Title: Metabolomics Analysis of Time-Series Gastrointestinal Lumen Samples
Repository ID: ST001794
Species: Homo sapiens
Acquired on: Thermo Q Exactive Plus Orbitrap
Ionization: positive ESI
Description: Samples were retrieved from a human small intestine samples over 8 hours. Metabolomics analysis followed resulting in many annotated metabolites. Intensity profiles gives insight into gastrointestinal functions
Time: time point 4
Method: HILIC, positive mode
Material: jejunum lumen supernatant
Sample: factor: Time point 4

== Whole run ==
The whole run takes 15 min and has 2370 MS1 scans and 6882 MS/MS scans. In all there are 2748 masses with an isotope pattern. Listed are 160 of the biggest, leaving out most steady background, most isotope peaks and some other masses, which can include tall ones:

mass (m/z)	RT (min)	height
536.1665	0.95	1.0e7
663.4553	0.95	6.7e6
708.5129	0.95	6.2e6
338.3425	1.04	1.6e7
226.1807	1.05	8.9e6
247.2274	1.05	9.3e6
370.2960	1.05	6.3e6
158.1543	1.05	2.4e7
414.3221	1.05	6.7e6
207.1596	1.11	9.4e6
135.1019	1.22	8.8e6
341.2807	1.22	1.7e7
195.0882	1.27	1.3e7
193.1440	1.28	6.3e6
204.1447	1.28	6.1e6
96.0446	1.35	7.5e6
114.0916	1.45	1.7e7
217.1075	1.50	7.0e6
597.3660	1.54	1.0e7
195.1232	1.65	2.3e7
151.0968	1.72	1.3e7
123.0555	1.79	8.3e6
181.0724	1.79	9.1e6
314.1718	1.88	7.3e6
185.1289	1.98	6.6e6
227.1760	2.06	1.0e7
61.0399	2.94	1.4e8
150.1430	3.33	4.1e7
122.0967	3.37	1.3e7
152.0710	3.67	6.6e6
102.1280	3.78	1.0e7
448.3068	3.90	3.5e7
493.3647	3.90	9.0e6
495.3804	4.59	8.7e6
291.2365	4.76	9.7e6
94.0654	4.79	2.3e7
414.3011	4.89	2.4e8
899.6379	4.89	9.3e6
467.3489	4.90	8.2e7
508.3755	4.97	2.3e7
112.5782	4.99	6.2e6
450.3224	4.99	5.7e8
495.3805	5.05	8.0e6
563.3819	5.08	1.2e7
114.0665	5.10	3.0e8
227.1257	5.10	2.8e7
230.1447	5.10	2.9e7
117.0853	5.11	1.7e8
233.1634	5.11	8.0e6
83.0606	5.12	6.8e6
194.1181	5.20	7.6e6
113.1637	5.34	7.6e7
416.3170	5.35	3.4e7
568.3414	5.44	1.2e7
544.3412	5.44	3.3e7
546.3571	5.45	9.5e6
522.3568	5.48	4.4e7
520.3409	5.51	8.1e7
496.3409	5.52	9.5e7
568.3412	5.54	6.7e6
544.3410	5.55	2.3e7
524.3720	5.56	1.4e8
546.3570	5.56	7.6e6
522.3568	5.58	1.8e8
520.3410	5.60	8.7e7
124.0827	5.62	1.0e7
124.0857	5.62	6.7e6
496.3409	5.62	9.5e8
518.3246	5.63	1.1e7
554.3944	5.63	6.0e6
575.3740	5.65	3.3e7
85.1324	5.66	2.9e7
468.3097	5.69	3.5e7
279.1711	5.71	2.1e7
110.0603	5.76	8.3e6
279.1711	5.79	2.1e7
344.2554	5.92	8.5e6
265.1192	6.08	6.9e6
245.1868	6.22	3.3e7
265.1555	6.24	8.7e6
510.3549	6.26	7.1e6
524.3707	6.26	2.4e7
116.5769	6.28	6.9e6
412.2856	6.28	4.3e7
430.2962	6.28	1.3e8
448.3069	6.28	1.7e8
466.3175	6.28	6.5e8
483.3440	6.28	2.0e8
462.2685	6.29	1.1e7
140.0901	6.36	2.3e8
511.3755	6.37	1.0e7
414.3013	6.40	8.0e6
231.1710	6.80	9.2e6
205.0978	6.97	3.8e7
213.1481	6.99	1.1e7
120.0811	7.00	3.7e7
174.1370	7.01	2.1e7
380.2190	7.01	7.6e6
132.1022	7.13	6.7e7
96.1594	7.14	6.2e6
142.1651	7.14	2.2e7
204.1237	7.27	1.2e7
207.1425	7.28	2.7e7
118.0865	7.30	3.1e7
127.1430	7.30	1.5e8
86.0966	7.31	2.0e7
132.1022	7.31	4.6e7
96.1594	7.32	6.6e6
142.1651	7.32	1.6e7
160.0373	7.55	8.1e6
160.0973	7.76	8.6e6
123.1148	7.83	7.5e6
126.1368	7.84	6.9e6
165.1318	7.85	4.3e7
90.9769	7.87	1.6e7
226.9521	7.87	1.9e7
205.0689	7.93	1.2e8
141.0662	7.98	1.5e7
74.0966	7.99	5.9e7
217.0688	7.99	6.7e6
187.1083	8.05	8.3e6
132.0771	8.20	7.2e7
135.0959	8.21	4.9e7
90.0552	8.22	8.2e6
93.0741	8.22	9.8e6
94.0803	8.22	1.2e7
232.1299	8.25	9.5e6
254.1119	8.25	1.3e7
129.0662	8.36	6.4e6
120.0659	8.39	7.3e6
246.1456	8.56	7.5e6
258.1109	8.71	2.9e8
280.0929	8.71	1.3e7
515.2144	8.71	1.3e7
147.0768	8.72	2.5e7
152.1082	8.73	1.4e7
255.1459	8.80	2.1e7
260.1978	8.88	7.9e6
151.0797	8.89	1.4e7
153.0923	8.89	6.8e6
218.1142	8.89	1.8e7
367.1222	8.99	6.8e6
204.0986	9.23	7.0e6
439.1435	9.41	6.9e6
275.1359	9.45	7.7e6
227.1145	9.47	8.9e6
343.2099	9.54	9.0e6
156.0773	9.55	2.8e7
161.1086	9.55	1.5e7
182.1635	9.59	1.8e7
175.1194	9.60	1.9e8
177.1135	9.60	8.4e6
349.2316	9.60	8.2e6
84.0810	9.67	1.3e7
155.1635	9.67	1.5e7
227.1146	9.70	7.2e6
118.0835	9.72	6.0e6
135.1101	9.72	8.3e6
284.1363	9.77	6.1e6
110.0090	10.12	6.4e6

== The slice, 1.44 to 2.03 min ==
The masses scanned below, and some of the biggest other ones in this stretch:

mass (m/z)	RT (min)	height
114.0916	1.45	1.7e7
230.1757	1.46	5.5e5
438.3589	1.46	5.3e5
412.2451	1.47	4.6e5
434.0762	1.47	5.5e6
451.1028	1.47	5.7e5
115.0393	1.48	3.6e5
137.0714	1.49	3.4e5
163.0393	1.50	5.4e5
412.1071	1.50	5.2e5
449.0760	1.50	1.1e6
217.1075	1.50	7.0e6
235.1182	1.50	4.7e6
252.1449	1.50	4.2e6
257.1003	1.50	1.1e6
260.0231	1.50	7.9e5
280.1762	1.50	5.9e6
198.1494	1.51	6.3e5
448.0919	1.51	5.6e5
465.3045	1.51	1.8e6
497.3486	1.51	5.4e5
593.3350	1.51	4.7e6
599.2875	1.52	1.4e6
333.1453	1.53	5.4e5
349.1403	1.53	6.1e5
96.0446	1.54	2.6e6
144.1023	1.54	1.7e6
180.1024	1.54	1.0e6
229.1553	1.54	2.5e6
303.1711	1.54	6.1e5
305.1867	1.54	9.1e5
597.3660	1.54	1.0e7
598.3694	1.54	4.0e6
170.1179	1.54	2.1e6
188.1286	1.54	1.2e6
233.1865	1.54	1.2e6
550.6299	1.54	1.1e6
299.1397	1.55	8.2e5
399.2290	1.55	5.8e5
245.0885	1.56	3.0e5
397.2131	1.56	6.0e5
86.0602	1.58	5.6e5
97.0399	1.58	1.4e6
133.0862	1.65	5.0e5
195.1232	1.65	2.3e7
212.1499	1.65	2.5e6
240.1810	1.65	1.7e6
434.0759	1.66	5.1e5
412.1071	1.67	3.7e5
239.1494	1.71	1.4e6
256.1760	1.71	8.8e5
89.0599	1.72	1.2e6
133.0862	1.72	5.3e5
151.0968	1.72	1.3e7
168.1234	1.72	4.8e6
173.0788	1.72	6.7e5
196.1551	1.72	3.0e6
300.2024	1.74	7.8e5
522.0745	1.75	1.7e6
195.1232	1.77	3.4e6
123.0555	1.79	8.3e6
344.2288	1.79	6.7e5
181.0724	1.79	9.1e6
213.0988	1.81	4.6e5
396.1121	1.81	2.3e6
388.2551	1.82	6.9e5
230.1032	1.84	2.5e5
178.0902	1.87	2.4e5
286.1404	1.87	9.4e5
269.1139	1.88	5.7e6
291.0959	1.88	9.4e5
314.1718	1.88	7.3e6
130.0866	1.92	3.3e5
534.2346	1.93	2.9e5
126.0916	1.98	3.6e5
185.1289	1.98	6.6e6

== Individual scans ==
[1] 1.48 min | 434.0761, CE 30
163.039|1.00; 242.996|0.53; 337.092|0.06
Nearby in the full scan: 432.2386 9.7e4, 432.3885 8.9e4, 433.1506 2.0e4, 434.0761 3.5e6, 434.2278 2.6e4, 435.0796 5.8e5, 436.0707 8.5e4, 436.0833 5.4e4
Ion formula C16H20NO11S+; adduct and structure open.
Peak formulas, by exact mass: 337.092 = C16H17O8+ (H3NO3S lost) | 242.996 = C9H7O6S+ (C7H13NO5 lost) | 163.039 = C9H7O3+

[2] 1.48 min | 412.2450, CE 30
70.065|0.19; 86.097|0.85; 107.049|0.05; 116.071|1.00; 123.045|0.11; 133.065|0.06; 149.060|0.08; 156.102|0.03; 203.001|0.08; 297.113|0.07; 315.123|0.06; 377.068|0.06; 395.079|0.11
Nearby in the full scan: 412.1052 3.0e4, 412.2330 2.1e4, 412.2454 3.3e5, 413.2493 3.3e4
C20H34N3O6+; most likely C20H33N3O6 as [M+H]+. No structure assigned.
Peak formulas, by exact mass: 149.060 = C9H9O2+ | 133.065 = C9H9O+ | 123.045 = C7H7O2+ | 116.071 = C5H10NO2+ | 107.049 = C7H7O+ | 86.097 = C5H12N+ | 70.065 = C4H8N+

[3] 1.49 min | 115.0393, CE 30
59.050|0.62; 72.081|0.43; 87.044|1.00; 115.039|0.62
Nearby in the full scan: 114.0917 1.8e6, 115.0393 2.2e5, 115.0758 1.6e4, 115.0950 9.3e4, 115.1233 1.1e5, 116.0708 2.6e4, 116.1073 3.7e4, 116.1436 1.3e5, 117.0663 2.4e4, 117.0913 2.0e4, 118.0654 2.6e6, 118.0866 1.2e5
Ion formula C5H7O3+; adduct and structure open.
Peak formulas, by exact mass: 115.039 = precursor | 87.044 = C4H7O2+ (CO lost) | 59.050 = C3H7O+ (C2O2 lost)
Ranked candidates for C5H6O3 [M+H]+: CC1=C(O)C(=O)CO1 (0.14) | not listed (0.86)

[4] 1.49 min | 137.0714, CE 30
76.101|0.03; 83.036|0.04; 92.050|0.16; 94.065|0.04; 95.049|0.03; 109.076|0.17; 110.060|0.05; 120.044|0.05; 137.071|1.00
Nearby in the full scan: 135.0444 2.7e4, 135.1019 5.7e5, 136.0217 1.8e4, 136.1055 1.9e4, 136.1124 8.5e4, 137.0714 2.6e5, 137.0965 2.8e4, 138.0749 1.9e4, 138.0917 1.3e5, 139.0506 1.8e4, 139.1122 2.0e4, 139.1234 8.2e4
Ion formula C7H9N2O+; adduct and structure open.
Peak formulas, by exact mass: 137.071 = precursor | 120.044 = C7H6NO+ (NH3 lost) | 110.060 = C6H8NO+ (HCN lost) | 109.076 = C6H9N2+ (CO lost) | 95.049 = C6H7O+ (CH2N2 lost) | 94.065 = C6H8N+ (HNCO lost) | 92.050 = C6H6N+ (CH3NO lost)

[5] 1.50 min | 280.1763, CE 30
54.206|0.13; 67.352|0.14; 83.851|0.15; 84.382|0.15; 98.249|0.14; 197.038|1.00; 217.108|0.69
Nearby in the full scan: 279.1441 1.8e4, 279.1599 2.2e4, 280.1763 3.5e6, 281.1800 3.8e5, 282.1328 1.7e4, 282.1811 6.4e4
Tentative composition C12H26NO6+. Another ion of the same compound would help confirm this. Some main peaks are unassigned, so the spectrum may be mixed.

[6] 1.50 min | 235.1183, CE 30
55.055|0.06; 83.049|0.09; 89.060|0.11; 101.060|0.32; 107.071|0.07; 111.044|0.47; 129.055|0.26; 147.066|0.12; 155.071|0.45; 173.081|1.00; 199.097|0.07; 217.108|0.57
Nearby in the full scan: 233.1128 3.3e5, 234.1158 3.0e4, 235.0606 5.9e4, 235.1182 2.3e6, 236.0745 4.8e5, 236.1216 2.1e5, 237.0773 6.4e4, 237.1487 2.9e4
Tentatively 6-[2-(2-hydroxyethoxy)ethoxy]-6-oxohexanoic acid, O=C(O)CCCCC(=O)OCCOCCO (C10H18O6, [M+H]+).
Peak formulas, by exact mass: 217.108 = C10H17O5+ (H2O lost) | 199.097 = C10H15O4+ (2 H2O lost) | 173.081 = C8H13O4+ (C2H6O2 lost) | 155.071 = C8H11O3+ | 147.066 = C6H11O4+ (C4H8O2 lost) | 129.055 = C6H9O3+ (C4H10O3 lost) | 111.044 = C6H7O2+ | 107.071 = C4H11O3+ (C6H8O3 lost) | 101.060 = C5H9O2+ (C5H10O4 lost) | 89.060 = C4H9O2+ (C6H10O4 lost) | 83.049 = C5H7O+ (C5H12O5 lost) | 55.055 = C4H7+ (C6H12O6 lost)
Ranked candidates for C10H18O6 [M+H]+: 6-[2-(2-hydroxyethoxy)ethoxy]-6-oxohexanoic acid, O=C(O)CCCCC(=O)OCCOCCO (0.53) | bis(2-hydroxyethyl) hexanedioate, O=C(CCCCC(=O)OCCO)OCCO (0.18) | not listed (0.29)

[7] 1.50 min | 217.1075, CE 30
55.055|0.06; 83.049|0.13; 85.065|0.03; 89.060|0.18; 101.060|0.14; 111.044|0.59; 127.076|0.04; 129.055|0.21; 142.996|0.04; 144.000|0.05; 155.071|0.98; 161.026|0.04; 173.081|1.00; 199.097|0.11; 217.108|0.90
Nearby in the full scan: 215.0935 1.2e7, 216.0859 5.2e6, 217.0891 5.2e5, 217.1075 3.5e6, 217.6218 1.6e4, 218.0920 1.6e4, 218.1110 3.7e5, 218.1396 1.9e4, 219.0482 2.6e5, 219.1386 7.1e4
Elutes with scan 6, and together they fit one molecule, C10H18O6, as [M+H]+ there and [M+H-H2O]+ here. The ion is then C10H17O5+.
Peak formulas, by exact mass: 217.108 = precursor | 199.097 = C10H15O4+ (H2O lost) | 173.081 = C8H13O4+ (C2H4O lost) | 155.071 = C8H11O3+ (C2H6O2 lost) | 129.055 = C6H9O3+ (C4H8O2 lost) | 111.044 = C6H7O2+ (C4H10O3 lost) | 101.060 = C5H9O2+ (C5H8O3 lost) | 89.060 = C4H9O2+ (C6H8O3 lost) | 83.049 = C5H7O+ (C5H10O4 lost) | 55.055 = C4H7+ (C6H10O5 lost)

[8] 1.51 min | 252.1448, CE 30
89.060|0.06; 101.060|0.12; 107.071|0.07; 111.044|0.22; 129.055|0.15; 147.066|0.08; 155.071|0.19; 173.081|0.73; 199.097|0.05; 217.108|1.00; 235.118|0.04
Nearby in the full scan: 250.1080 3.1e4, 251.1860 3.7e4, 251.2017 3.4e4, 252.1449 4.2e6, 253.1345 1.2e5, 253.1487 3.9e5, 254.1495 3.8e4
Appears at about the same time as scan 6, and together they fit one molecule, C10H18O6, as [M+H]+ there and [M+NH4]+ here. So this ion is probably C10H22NO6+.
Peak formulas, by exact mass: 217.108 = C10H17O5+ (H2O + NH3 lost) | 199.097 = C10H15O4+ (2 H2O + NH3 lost) | 173.081 = C8H13O4+ | 155.071 = C8H11O3+ | 147.066 = C6H11O4+ (C4H11NO2 lost) | 129.055 = C6H9O3+ | 111.044 = C6H7O2+ | 107.071 = C4H11O3+ (C6H11NO3 lost) | 101.060 = C5H9O2+ (C5H13NO4 lost) | 89.060 = C4H9O2+ (C6H13NO4 lost)

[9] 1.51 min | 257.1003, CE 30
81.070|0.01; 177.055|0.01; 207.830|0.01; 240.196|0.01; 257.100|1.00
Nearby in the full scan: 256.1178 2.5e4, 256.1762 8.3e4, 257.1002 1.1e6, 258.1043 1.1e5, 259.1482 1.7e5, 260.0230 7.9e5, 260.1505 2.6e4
Comes out with scan 6, and the two masses fit one molecule, C10H18O6, as [M+H]+ there and [M+Na]+ here. So this ion is probably C10H18NaO6+.

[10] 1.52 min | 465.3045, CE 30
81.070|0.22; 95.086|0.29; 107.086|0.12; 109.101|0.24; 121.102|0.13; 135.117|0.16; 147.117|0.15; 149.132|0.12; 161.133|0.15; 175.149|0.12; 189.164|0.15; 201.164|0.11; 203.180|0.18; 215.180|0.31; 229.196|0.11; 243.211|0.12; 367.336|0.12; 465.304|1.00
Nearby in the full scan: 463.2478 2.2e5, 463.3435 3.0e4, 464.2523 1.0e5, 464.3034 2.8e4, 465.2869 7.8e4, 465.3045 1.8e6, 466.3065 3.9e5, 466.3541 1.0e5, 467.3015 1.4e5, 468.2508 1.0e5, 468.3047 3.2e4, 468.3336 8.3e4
Ion formula C27H45O4S+; adduct and structure open. Class: Steroids and steroid derivatives.
Peak formulas, by exact mass: 465.304 = precursor | 367.336 = C27H43+ (H2O4S lost) | 243.211 = C18H27+ | 229.196 = C17H25+ | 215.180 = C16H23+ | 203.180 = C15H23+ | 201.164 = C15H21+ | 189.164 = C14H21+ | 175.149 = C13H19+ | 161.133 = C12H17+ | 149.132 = C11H17+ | 147.117 = C11H15+ | 135.117 = C10H15+ | 121.102 = C9H13+ | 109.101 = C8H13+ | 107.086 = C8H11+ | 95.086 = C7H11+ | 81.070 = C6H9+

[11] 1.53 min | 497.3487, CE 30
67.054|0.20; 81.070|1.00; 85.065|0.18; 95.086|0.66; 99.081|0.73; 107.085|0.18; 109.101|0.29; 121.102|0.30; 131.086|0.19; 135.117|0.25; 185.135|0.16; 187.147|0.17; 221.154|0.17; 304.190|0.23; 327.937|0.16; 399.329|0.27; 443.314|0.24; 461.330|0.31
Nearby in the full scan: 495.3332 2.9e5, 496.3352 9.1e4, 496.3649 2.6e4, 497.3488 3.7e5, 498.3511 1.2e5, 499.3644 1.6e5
Tentative composition C28H49O7+.
Peak formulas, by exact mass: 221.154 = C14H21O2+ | 135.117 = C10H15+ | 131.086 = C10H11+ | 121.102 = C9H13+ | 109.101 = C8H13+ | 107.085 = C8H11+ | 99.081 = C6H11O+ | 95.086 = C7H11+ | 85.065 = C5H9O+ | 81.070 = C6H9+ | 67.054 = C5H7+

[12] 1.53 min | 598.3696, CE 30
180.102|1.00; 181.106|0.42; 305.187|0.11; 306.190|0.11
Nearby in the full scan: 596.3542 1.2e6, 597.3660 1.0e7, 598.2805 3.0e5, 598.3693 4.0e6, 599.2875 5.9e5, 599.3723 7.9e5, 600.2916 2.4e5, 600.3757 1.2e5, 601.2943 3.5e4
Likely Stercobilinogen, CCC1C(=O)NC(Cc2[nH]c(Cc3[nH]c(CC4NC(=O)C(C)C4CC)c(C)c3CCC(=O)O)c(CCC(=O)O)c2C)C1C (C33H48N4O6, [M+H]+). What was isolated is the M+1 isotope of that ion.

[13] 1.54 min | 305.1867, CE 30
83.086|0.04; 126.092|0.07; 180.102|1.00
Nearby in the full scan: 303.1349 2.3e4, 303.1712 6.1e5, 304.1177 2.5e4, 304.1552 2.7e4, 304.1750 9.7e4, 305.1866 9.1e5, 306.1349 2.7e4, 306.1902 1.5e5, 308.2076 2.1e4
Ion C17H25N2O3+; neutral C17H24N2O3, RDBE 7; structure open.
Peak formulas, by exact mass: 180.102 = C10H14NO2+ (C7H11NO lost) | 126.092 = C7H12NO+ (C10H13NO2 lost)

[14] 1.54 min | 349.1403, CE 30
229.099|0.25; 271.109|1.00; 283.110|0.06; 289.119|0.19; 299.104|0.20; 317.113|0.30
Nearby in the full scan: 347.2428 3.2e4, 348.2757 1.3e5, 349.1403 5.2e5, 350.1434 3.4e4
C17H21N2O6+; most likely C17H20N2O6 as [M+H]+. No structure assigned.
Peak formulas, by exact mass: 317.113 = C16H17N2O5+ (CH4O lost) | 299.104 = C16H15N2O4+ | 289.119 = C15H17N2O4+ (C2H4O2 lost) | 271.109 = C15H15N2O3+ (C2H6O3 lost) | 229.099 = C13H13N2O2+ (C4H8O4 lost)

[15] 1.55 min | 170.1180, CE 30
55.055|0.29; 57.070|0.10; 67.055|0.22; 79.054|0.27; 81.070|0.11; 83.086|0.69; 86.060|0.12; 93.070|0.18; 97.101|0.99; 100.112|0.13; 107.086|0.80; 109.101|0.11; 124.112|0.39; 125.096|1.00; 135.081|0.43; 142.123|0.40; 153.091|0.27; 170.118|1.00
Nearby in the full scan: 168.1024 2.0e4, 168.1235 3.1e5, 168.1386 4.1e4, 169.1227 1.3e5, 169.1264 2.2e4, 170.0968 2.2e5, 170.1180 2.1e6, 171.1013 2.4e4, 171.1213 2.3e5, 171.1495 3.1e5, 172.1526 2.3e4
Ion formula C9H16NO2+; adduct and structure open.
Peak formulas, by exact mass: 170.118 = precursor | 153.091 = C9H13O2+ (NH3 lost) | 142.123 = C8H16NO+ (CO lost) | 135.081 = C9H11O+ (H2O + NH3 lost) | 125.096 = C8H13O+ (CH3NO lost) | 124.112 = C8H14N+ (CH2O2 lost) | 109.101 = C8H13+ (CH3NO2 lost) | 107.086 = C8H11+ (CH5NO2 lost) | 100.112 = C6H14N+ (C3H2O2 lost) | 97.101 = C7H13+ (C2H3NO2 lost) | 93.070 = C7H9+ (C2H7NO2 lost) | 86.060 = C4H8NO+ (C5H8O lost) | 83.086 = C6H11+ (C3H5NO2 lost) | 81.070 = C6H9+ (C3H7NO2 lost) | 79.054 = C6H7+ (C3H9NO2 lost) | 67.055 = C5H7+ (C4H9NO2 lost) | 57.070 = C4H9+ (C5H7NO2 lost) | 55.055 = C4H7+ (C5H9NO2 lost)

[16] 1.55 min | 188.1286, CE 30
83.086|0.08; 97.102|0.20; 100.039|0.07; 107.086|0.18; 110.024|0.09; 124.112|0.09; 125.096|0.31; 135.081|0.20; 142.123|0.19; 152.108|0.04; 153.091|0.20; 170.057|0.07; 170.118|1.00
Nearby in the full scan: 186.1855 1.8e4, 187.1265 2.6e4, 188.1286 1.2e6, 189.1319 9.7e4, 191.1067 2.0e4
Tentatively 9-amino-9-oxononanoic acid, NC(=O)CCCCCCCC(=O)O (C9H17NO3, [M+H]+). Class: Fatty Acyls.
Peak formulas, by exact mass: 170.118 = C9H16NO2+ (H2O lost) | 153.091 = C9H13O2+ (H2O + NH3 lost) | 142.123 = C8H16NO+ (CH2O2 lost) | 135.081 = C9H11O+ (2 H2O + NH3 lost) | 125.096 = C8H13O+ (CH5NO2 lost) | 124.112 = C8H14N+ (CH2O2 + H2O lost) | 107.086 = C8H11+ | 100.039 = C4H6NO2+ (C5H12O lost) | 97.102 = C7H13+ (C2H5NO3 lost) | 83.086 = C6H11+ (C3H7NO3 lost)
Ranked candidates for C9H17NO3 [M+H]+: 9-amino-9-oxononanoic acid, NC(=O)CCCCCCCC(=O)O (0.52) | 8-amino-7-oxononanoic acid, CC(N)C(=O)CCCCCC(=O)O (0.07) | 8-amino-2-methyl-8-oxooctanoic acid, CC(CCCCCC(N)=O)C(=O)O (0.05) | not listed (0.36)

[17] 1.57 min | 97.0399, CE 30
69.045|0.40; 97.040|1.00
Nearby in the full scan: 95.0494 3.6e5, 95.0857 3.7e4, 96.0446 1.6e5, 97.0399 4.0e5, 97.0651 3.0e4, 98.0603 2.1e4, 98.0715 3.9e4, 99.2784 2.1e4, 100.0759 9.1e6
C4H5N2O+; most likely C4H4N2O as [M+H]+. No structure assigned.
Peak formulas, by exact mass: 97.040 = precursor | 69.045 = C3H5N2+ (CO lost)
Ranked candidates for C4H4N2O [M+H]+: 1H-imidazole-5-carbaldehyde, O=Cc1cnc[nH]1 (0.49) | not listed (0.51)

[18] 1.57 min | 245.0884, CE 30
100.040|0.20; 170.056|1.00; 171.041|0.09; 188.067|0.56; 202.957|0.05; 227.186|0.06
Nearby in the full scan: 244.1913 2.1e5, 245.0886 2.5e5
C8H13N4O5+; most likely C8H12N4O5 as [M+H]+. No structure assigned. Class: Carboxylic acids and derivatives.
Peak formulas, by exact mass: 188.067 = C6H10N3O4+ (C2H3NO lost) | 171.041 = C6H7N2O4+ (C2H6N2O lost) | 170.056 = C6H8N3O3+ (C2H5NO2 lost) | 100.040 = C4H6NO2+ (C4H7N3O3 lost)

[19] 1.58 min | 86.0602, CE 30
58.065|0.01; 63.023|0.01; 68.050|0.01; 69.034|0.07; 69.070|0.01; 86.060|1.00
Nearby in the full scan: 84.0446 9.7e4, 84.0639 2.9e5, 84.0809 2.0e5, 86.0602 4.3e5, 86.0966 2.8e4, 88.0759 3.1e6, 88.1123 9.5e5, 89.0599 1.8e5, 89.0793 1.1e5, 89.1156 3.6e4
Ion formula C4H8NO+; adduct and structure open.
Peak formulas, by exact mass: 86.060 = precursor | 69.034 = C4H5O+ (NH3 lost) | 68.050 = C4H6N+ (H2O lost) | 58.065 = C3H8N+ (CO lost)

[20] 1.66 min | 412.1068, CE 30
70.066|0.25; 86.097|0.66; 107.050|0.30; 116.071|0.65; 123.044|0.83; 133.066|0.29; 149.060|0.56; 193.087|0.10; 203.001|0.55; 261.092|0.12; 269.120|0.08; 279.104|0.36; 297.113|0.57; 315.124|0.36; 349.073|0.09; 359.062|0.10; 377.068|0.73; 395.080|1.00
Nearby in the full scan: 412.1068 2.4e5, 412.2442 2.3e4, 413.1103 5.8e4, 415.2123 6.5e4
Best formula C16H25NO6P2 as [M+Na]+; not identified further.
Peak formulas, by exact mass: 395.080 = C16H22NaO6P2+ (NH3 lost) | 349.073 = C15H20NaO4P2+ (CH5NO2 lost) | 203.001 = C5H10NaO3P2+ | 193.087 = C11H13O3+ | 149.060 = C9H9O2+ | 133.066 = C9H9O+ | 123.044 = C7H7O2+ | 116.071 = C5H10NO2+ | 107.050 = C7H7O+ | 86.097 = C5H12N+ | 70.066 = C4H8N+

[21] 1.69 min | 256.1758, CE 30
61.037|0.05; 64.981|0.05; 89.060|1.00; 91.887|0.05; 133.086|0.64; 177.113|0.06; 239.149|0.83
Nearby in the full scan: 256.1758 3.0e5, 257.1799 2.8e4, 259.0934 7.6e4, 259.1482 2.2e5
pentaethylene glycol, OCCOCCOCCOCCOCCO; C10H22O6, [M+NH4]+. No standard was run.
Peak formulas, by exact mass: 239.149 = C10H23O6+ (NH3 lost) | 177.113 = C8H17O4+ | 133.086 = C6H13O3+ | 89.060 = C4H9O2+
Ranked candidates for C10H22O6 [M+NH4]+: pentaethylene glycol, OCCOCCOCCOCCOCCO (0.91) | not listed (0.09)

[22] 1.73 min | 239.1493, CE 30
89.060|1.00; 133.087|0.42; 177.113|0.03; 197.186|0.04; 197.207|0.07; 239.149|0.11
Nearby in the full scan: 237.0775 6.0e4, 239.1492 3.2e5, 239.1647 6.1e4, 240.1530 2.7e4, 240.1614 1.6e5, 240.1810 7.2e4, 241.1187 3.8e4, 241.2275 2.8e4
Elutes with scan 21, and the two masses fit one molecule, C10H22O6, as [M+NH4]+ there and [M+H]+ here. The ion is then C10H23O6+.
Peak formulas, by exact mass: 239.149 = precursor | 133.087 = C6H13O3+ (C4H10O3 lost) | 89.060 = C4H9O2+ (C6H14O4 lost)

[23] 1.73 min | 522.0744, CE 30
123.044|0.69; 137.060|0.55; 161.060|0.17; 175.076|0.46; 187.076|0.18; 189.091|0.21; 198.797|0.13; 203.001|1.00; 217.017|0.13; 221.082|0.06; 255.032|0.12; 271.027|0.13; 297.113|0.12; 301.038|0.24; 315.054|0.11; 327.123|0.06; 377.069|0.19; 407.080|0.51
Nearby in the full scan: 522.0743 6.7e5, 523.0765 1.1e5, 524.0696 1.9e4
C19H24NO12S2+; most likely C19H20O12S2 as [M+NH4]+. No structure assigned.
Peak formulas, by exact mass: 377.069 = C18H17O7S+ | 315.054 = C13H15O7S+ | 301.038 = C12H13O7S+ | 297.113 = C18H17O4+ | 271.027 = C11H11O6S+ | 255.032 = C11H11O5S+ | 221.082 = C12H13O4+ | 217.017 = C8H9O5S+ | 203.001 = C7H7O5S+ | 189.091 = C12H13O2+ | 187.076 = C12H11O2+ | 175.076 = C11H11O2+ | 161.060 = C10H9O2+ | 137.060 = C8H9O2+ | 123.044 = C7H7O2+
Ranked candidates for C19H20O12S2 [M+NH4]+: COc1cc(C2OCC3C(c4ccc(OS(=O)(=O)O)c(O)c4)OCC23)ccc1OS(=O)(=O)O (in silico) (0.09) | COc1cc(C2OCC3C(c4ccc(O)c(OS(=O)(=O)O)c4)OCC23)ccc1OS(=O)(=O)O (in silico) (0.06) | not listed (0.85)

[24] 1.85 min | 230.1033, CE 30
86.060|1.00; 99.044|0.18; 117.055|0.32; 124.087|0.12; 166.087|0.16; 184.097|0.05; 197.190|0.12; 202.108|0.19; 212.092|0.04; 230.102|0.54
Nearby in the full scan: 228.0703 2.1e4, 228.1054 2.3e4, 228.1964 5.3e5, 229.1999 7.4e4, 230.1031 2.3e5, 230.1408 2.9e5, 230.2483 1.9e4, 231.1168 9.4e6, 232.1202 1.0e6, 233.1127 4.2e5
Ion formula C10H16NO5+; adduct and structure open.
Peak formulas, by exact mass: 230.102 = precursor | 202.108 = C9H16NO4+ (CO lost) | 184.097 = C9H14NO3+ (CH2O2 lost) | 166.087 = C9H12NO2+ (CH2O2 + H2O lost) | 117.055 = C5H9O3+ (C5H7NO2 lost) | 99.044 = C5H7O2+ (C5H9NO3 lost) | 86.060 = C4H8NO+ (C6H8O4 lost)

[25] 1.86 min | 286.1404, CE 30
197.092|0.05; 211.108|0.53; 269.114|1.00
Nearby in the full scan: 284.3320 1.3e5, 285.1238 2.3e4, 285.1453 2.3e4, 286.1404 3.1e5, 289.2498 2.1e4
Ion formula C12H20N3O5+; adduct and structure open.
Peak formulas, by exact mass: 269.114 = C12H17N2O5+ (NH3 lost) | 211.108 = C10H15N2O3+ (C2H5NO2 lost) | 197.092 = C9H13N2O3+ (C3H7NO2 lost)

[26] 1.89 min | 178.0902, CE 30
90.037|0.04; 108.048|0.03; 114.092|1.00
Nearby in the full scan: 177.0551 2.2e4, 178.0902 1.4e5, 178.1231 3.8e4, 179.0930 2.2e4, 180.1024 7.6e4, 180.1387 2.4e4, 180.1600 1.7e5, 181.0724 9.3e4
Tentative composition C7H16NO2S+. The call may need more than this one scan.
Peak formulas, by exact mass: 114.092 = C6H12NO+ (CH4OS lost)

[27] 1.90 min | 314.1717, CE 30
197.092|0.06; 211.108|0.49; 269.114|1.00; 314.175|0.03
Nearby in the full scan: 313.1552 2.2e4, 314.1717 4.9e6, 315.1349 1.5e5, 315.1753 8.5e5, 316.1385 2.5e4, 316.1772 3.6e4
Ion formula C14H24N3O5+; adduct and structure open.
Peak formulas, by exact mass: 314.175 = precursor | 269.114 = C12H17N2O5+ (C2H7N lost) | 211.108 = C10H15N2O3+ (C4H9NO2 lost) | 197.092 = C9H13N2O3+ (C5H11NO2 lost)

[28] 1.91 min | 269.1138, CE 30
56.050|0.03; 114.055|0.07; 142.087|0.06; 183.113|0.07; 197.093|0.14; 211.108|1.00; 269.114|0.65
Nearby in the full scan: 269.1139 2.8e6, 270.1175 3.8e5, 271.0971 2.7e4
Comes out with scan 25, and together they fit one molecule, C12H16N2O5, as [M+NH4]+ there and [M+H]+ here. The ion is then C12H17N2O5+.
Peak formulas, by exact mass: 269.114 = precursor | 211.108 = C10H15N2O3+ (C2H2O2 lost) | 197.093 = C9H13N2O3+ (C3H4O2 lost) | 183.113 = C9H15N2O2+ (C3H2O3 lost) | 142.087 = C7H12NO2+ (C5H5NO3 lost) | 114.055 = C5H8NO2+ (C7H9NO3 lost)

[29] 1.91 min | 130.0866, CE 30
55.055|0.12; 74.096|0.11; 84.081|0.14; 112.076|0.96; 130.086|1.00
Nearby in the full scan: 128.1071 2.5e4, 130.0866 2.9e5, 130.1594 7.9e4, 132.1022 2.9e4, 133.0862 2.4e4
C6H12NO2+; most likely C6H11NO2 as [M+H]+. No structure assigned.
Peak formulas, by exact mass: 130.086 = precursor | 112.076 = C6H10NO+ (H2O lost) | 84.081 = C5H10N+ (CH2O2 lost) | 74.096 = C4H12N+ (C2O2 lost) | 55.055 = C4H7+ (C2H5NO2 lost)
Ranked candidates for C6H11NO2 [M+H]+: Nipecotic acid, O=C(O)C1CCCNC1 (0.11) | 5-hydroxy-1,3-dimethylpyrrolidin-2-one, CC1CC(O)N(C)C1=O (0.03) | not listed (0.86)

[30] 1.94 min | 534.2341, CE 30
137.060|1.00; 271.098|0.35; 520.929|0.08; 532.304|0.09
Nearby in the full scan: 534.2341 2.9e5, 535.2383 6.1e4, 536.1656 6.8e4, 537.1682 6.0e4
Tentatively COc1cc(C(O)C(CO)Oc2ccc(C(O)C(CO)c3ccc(O)c(OC)c3)cc2OC)ccc1O or a related isomer (C27H32O10, [M+NH4]+). Class: Dibenzylbutane lignans. A better scan would help confirm this.
Peak formulas, by exact mass: 271.098 = C16H15O4+ | 137.060 = C8H9O2+
Ranked candidates for C27H32O10 [M+NH4]+: COc1cc(C(O)C(CO)Oc2ccc(C(O)C(CO)c3ccc(O)c(OC)c3)cc2OC)ccc1O (0.40) | COc1cc(C(O)C(CO)Oc2ccc(C(O)C(CO)Oc3ccccc3OC)cc2OC)ccc1O (0.05) | not listed (0.55)

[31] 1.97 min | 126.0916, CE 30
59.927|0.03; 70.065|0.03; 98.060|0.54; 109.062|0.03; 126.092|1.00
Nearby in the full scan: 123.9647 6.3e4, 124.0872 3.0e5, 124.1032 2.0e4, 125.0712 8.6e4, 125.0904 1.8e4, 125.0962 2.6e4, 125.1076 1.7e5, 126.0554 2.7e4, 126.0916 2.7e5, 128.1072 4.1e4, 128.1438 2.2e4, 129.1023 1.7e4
Ion formula C7H12NO+; adduct and structure open. May be an in-source fragment.
Peak formulas, by exact mass: 126.092 = precursor | 98.060 = C5H8NO+ (C2H4 lost) | 70.065 = C4H8N+ (C3H4O lost)

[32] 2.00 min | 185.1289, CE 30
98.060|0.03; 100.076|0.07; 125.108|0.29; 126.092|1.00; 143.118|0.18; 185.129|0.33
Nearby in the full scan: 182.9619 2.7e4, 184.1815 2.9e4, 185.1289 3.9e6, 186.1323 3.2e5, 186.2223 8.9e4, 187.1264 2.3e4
Ion formula C9H17N2O2+; adduct and structure open. Class: Pyrrolidines.
Peak formulas, by exact mass: 185.129 = precursor | 143.118 = C7H15N2O+ (C2H2O lost) | 126.092 = C7H12NO+ (C2H5NO lost) | 125.108 = C7H13N2+ (C2H4O2 lost) | 100.076 = C5H10NO+ (C4H7NO lost)

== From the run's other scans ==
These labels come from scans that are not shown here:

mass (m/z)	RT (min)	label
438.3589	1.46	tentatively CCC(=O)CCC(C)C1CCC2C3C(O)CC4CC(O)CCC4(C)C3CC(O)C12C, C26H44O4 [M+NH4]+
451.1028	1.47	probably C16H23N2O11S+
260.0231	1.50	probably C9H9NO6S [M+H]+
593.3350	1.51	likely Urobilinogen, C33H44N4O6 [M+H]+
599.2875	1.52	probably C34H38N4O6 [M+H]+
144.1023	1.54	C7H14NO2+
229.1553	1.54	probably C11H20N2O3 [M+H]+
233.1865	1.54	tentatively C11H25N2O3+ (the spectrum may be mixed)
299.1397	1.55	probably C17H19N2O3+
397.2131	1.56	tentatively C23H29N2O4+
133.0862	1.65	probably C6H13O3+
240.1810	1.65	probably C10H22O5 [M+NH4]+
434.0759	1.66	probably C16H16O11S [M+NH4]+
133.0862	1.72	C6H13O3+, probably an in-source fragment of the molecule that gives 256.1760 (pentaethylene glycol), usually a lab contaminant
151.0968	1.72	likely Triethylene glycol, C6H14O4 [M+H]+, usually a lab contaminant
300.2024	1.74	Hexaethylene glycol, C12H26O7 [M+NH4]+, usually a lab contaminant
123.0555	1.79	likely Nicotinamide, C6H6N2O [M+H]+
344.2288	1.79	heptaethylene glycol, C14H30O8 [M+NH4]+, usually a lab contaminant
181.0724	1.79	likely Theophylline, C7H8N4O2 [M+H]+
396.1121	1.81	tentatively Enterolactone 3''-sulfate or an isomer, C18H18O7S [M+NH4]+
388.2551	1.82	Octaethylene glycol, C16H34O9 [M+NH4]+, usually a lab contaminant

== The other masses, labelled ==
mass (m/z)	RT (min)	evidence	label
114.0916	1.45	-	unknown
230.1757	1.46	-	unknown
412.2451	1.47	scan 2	probably C20H33N3O6 [M+H]+
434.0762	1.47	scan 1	C16H20NO11S+
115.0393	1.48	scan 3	C5H7O3+
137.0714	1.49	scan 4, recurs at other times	C7H9N2O+ (perhaps background, or a peak's tail)
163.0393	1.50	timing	probably an in-source fragment of the molecule that gives 434.0762 (C16H20NO11S+)
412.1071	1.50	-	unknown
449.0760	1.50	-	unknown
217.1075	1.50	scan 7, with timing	probably [M+H-H2O]+ of the molecule that gives 235.1182 (C10H18O6), usually a lab contaminant
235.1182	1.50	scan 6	tentatively 6-[2-(2-hydroxyethoxy)ethoxy]-6-oxohexanoic acid, C10H18O6 [M+H]+, usually a lab contaminant
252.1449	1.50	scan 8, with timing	probably [M+NH4]+ of the molecule that gives 235.1182 (C10H18O6), usually a lab contaminant
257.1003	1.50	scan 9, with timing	probably [M+Na]+ of the molecule that gives 235.1182 (C10H18O6), usually a lab contaminant
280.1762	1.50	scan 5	tentatively C12H26NO6+ (the spectrum may be mixed)
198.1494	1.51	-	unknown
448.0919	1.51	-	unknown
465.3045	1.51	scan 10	C27H45O4S+
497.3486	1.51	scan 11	tentatively C28H49O7+
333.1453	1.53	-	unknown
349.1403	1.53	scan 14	probably C17H20N2O6 [M+H]+
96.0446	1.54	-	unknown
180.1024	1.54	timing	probably an in-source fragment of the molecule that gives 305.1867 (C17H25N2O3+)
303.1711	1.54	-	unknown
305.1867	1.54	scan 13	C17H25N2O3+
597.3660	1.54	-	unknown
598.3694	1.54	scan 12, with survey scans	probably an isotope peak of 597.3660
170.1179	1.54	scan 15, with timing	probably [M+H-H2O]+ of the molecule that gives 188.1286 (tentatively 9-amino-9-oxononanoic acid)
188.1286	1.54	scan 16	tentatively 9-amino-9-oxononanoic acid, C9H17NO3 [M+H]+
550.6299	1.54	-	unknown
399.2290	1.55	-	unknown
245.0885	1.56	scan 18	probably C8H12N4O5 [M+H]+
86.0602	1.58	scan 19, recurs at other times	C4H8NO+ (perhaps background, or a peak's tail)
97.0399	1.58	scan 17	probably C4H4N2O [M+H]+
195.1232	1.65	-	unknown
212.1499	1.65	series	likely an ethoxylated polymer, in a series 44.026 Da apart in neutral mass
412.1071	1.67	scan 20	probably C16H25NO6P2 [M+Na]+
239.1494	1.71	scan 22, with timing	probably [M+H]+ of the molecule that gives 256.1760 (pentaethylene glycol), usually a lab contaminant
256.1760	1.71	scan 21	pentaethylene glycol, C10H22O6 [M+NH4]+, usually a lab contaminant
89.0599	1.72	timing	probably an in-source fragment of the molecule that gives 256.1760 (pentaethylene glycol), usually a lab contaminant
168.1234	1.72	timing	probably [M+NH4]+ of the molecule that gives 151.0968 (likely Triethylene glycol), usually a lab contaminant
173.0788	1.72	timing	probably [M+Na]+ of the molecule that gives 151.0968 (likely Triethylene glycol), usually a lab contaminant
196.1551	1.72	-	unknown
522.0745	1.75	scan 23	probably C19H20O12S2 [M+NH4]+
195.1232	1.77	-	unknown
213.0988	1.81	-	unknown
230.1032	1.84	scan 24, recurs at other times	C10H16NO5+ (perhaps background, or a peak's tail)
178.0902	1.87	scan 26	tentatively C7H16NO2S+
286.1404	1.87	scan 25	C12H20N3O5+, which with 291.0959 fits [M+NH4]+ of C12H16N2O5
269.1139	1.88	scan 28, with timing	C12H17N2O5+, probably an in-source fragment of the molecule that gives 314.1718 (C14H24N3O5+)
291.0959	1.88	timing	probably [M+Na]+ of the molecule that gives 286.1404 (C12H16N2O5)
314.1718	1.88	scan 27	C14H24N3O5+
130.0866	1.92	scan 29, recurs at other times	probably C6H11NO2 [M+H]+ (perhaps background, or a peak's tail)
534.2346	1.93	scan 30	tentatively COc1cc(C(O)C(CO)Oc2ccc(C(O)C(CO)c3ccc(O)c(OC)c3)cc2OC)ccc1O or an isomer, C27H32O10 [M+NH4]+
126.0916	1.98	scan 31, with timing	C7H12NO+, probably an in-source fragment of the molecule that gives 185.1289 (C9H17N2O2+)
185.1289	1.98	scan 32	C9H17N2O2+

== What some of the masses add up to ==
- At 1.50 min, 4 masses probably come from one molecule, tentatively 6-[2-(2-hydroxyethoxy)ethoxy]-6-oxohexanoic acid (C10H18O6), usually a lab contaminant: 235.1182 [M+H]+, 257.1003 [M+Na]+, 252.1449 [M+NH4]+ and 217.1075 [M+H-H2O]+.
- At 1.54 min, 2 masses probably come from one molecule, tentatively 9-amino-9-oxononanoic acid (C9H17NO3): 188.1286 [M+H]+ and 170.1179 [M+H-H2O]+.
- At 1.71 min, 4 masses probably come from one molecule, pentaethylene glycol (C10H22O6), usually a lab contaminant: 256.1760 [M+NH4]+, 239.1494 [M+H]+, 89.0599 fragment and 133.0862 fragment.
- At 1.72 min, 3 masses probably come from one molecule, likely Triethylene glycol (C6H14O4), usually a lab contaminant: 151.0968 [M+H]+, 173.0788 [M+Na]+ and 168.1234 [M+NH4]+.
- At 1.87 min, 2 masses probably come from one molecule, C12H16N2O5: 286.1404 [M+NH4]+ and 291.0959 [M+Na]+.